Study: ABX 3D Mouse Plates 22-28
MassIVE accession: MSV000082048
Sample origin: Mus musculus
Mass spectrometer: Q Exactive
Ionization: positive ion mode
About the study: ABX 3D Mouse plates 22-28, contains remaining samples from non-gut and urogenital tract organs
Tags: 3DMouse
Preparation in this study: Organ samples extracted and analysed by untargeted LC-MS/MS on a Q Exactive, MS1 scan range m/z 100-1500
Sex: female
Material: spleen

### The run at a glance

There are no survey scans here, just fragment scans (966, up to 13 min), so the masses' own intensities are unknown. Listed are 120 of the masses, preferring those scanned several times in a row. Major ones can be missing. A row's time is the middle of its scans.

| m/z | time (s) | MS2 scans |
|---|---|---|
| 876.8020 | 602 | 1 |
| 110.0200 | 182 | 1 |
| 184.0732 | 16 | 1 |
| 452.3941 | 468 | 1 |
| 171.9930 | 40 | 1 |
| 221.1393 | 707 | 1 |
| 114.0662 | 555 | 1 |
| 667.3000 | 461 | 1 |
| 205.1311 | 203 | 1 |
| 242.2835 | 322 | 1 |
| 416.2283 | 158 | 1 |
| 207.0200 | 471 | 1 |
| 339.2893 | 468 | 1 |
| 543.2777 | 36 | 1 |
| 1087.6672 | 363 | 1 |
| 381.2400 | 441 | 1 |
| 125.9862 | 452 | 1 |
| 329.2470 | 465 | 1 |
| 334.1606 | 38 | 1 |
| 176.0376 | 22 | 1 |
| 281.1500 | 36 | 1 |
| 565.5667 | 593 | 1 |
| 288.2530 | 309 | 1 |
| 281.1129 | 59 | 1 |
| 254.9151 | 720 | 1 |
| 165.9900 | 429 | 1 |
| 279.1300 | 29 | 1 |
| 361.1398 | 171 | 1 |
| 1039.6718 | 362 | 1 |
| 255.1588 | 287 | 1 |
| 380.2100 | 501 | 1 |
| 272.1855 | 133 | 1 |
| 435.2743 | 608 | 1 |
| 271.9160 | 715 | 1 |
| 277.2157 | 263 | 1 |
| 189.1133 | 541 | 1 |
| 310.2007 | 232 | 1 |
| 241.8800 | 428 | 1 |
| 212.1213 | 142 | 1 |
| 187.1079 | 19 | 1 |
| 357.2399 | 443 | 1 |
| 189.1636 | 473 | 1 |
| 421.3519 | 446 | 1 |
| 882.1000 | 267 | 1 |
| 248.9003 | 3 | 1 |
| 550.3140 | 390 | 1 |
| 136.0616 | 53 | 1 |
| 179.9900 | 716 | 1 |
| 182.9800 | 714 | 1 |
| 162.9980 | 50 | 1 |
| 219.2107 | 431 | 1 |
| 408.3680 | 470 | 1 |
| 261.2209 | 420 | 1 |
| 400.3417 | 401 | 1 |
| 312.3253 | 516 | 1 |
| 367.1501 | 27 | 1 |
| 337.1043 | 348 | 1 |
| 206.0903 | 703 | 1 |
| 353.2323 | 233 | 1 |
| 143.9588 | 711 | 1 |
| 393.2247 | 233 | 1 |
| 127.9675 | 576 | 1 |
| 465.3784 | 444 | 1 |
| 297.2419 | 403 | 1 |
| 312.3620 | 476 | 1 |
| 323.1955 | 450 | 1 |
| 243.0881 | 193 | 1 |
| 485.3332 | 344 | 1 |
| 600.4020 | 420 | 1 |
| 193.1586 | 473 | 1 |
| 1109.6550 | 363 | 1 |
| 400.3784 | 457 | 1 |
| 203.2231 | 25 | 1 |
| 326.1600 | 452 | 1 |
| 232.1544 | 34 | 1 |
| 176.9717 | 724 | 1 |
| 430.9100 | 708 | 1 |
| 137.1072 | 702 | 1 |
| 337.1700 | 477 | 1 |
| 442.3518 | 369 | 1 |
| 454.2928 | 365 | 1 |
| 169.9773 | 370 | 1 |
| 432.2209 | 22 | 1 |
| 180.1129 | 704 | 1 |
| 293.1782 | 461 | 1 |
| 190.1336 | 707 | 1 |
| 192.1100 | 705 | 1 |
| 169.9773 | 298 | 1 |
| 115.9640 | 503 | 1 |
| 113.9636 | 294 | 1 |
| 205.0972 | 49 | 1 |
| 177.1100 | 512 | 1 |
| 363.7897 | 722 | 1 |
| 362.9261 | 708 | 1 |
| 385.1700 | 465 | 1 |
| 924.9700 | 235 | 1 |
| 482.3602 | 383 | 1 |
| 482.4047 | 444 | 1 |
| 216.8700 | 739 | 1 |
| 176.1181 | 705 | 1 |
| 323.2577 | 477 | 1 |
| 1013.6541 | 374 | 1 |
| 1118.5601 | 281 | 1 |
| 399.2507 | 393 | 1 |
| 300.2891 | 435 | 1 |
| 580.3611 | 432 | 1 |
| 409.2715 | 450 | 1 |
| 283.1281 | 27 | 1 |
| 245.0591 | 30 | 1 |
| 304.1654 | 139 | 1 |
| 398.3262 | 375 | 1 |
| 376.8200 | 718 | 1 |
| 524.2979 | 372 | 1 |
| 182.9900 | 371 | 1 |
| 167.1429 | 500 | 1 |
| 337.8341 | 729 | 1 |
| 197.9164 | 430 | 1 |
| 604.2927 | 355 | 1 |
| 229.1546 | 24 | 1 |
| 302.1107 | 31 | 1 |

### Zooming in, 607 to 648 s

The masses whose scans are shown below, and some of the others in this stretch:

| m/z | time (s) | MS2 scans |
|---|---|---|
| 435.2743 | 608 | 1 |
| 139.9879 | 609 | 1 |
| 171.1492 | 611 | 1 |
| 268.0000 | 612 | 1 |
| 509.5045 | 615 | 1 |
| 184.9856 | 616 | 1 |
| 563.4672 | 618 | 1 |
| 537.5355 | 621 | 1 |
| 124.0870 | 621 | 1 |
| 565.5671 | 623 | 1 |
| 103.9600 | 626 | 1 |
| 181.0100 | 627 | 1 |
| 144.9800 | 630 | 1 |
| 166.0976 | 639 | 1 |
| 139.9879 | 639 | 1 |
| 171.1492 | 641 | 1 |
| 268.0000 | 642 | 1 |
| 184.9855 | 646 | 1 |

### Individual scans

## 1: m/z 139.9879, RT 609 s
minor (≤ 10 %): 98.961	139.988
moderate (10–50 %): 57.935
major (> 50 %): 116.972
Likely inorganic or metal-containing ion.

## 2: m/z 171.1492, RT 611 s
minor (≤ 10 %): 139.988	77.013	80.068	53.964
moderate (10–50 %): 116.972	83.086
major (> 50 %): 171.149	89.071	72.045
Tentatively 3-Cyclohexyl-1,1-dimethylurea, CN(C)C(=O)NC1CCCCC1 (C9H18N2O, [M+H]+).
Assigned peaks: 171.149 = C9H19N2O+ precursor; 89.071 = C3H9N2O+ (C6H10 lost); 83.086 = C6H11+ (C3H8N2O lost); 72.045 = C3H6NO+ (C6H13N lost)
Structure candidates for C9H18N2O [M+H]+, most likely first: 3-Cyclohexyl-1,1-dimethylurea, CN(C)C(=O)NC1CCCCC1 (0.57); none of these (0.43)

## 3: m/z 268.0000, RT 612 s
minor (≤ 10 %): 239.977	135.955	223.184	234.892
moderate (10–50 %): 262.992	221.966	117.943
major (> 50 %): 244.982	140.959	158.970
Likely inorganic or metal-containing ion.

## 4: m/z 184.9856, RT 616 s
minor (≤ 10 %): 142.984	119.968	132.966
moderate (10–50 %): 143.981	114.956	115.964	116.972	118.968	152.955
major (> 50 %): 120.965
Likely inorganic or metal-containing ion.

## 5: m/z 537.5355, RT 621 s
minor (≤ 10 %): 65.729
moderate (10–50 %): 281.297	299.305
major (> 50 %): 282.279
[M+H]+ of C34H68N2O2; probably N-[2-(hexadecanoylamino)ethyl]hexadecanamide, CCCCCCCCCCCCCCCC(=O)NCCNC(=O)CCCCCCCCCCCCCCC or a near isomer.
Assigned peaks: 299.305 = C18H39N2O+; 282.279 = C18H36NO+

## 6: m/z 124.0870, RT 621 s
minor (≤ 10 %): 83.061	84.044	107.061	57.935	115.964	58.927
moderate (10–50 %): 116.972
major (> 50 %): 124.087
Likely formula C6H9N3 ([M+H]+, ion C6H10N3+).

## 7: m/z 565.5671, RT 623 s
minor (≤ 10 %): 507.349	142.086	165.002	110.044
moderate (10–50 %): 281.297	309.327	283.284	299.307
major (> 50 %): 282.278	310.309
[M+H]+ of C36H72N2O2; probably N-[2-(hexadecanoylamino)ethyl]octadecanamide, CCCCCCCCCCCCCCCCCC(=O)NCCNC(=O)CCCCCCCCCCCCCCC or a near isomer.
Assigned peaks: 310.309 = C20H40NO+; 309.327 = C20H41N2+; 282.278 = C18H36NO+; 142.086 = C7H12NO2+

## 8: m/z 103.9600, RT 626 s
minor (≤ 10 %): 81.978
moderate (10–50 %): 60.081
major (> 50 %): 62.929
Likely inorganic or metal-containing ion. A better scan would help confirm this.

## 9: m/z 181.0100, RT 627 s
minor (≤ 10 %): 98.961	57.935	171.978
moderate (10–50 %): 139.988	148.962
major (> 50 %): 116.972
Likely inorganic or metal-containing ion.

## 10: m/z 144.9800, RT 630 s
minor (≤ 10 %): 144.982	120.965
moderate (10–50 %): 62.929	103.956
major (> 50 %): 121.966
Likely inorganic or metal-containing ion. A better scan would help confirm this.

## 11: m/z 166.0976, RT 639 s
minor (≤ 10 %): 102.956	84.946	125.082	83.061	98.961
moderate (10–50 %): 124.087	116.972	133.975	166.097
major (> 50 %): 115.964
Ion formula C8H12N3O+; adduct and structure open. A better scan would help confirm this. Much of the strong signal is not assigned to this ion.

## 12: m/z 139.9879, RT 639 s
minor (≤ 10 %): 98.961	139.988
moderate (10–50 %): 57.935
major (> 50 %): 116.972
Likely inorganic or metal-containing ion.

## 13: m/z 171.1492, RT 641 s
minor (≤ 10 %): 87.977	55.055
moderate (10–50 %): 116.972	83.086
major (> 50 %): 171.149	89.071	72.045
Tentatively 3-Cyclohexyl-1,1-dimethylurea, CN(C)C(=O)NC1CCCCC1 (C9H18N2O, [M+H]+).
Assigned peaks: 171.149 = C9H19N2O+ precursor; 89.071 = C3H9N2O+ (C6H10 lost); 83.086 = C6H11+ (C3H8N2O lost); 72.045 = C3H6NO+ (C6H13N lost); 55.055 = C4H7+
Structure candidates for C9H18N2O [M+H]+, most likely first: 3-Cyclohexyl-1,1-dimethylurea, CN(C)C(=O)NC1CCCCC1 (0.57); none of these (0.43)

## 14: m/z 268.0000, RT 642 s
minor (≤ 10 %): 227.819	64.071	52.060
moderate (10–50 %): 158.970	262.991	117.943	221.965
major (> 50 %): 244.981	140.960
Likely inorganic or metal-containing ion.

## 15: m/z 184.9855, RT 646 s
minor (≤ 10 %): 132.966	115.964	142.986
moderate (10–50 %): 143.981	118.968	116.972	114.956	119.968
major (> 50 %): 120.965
Likely inorganic or metal-containing ion.

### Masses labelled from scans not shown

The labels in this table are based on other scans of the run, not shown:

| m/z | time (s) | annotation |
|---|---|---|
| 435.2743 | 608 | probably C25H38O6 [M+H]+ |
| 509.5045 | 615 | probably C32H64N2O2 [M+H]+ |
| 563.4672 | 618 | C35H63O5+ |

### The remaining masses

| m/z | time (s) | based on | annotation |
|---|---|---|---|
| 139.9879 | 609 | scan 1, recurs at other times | probably an inorganic or metal-containing ion (perhaps background, or a peak's tail) |
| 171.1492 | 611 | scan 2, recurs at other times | tentatively 3-Cyclohexyl-1,1-dimethylurea, C9H18N2O [M+H]+ (perhaps background, or a peak's tail) |
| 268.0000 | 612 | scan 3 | probably an inorganic or metal-containing ion |
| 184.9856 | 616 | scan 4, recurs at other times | probably an inorganic or metal-containing ion (perhaps background, or a peak's tail) |
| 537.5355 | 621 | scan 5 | likely N-[2-(hexadecanoylamino)ethyl]hexadecanamide or an isomer, C34H68N2O2 [M+H]+, usually a lab contaminant |
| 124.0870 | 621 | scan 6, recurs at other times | probably C6H9N3 [M+H]+ (perhaps background, or a peak's tail) |
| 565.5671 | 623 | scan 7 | likely N-[2-(hexadecanoylamino)ethyl]octadecanamide or an isomer, C36H72N2O2 [M+H]+, usually a lab contaminant |
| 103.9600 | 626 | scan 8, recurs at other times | probably an inorganic or metal-containing ion (perhaps background, or a peak's tail) |
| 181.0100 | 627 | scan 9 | probably an inorganic or metal-containing ion |
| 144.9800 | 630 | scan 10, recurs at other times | probably an inorganic or metal-containing ion (perhaps background, or a peak's tail) |
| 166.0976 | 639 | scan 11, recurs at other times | probably C8H12N3O+ (the spectrum may be mixed) (perhaps background, or a peak's tail) |
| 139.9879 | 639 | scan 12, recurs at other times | probably an inorganic or metal-containing ion (perhaps background, or a peak's tail) |
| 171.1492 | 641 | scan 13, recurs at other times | tentatively 3-Cyclohexyl-1,1-dimethylurea, C9H18N2O [M+H]+ (perhaps background, or a peak's tail) |
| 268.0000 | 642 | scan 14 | probably an inorganic or metal-containing ion |
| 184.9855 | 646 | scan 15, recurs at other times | probably an inorganic or metal-containing ion (perhaps background, or a peak's tail) |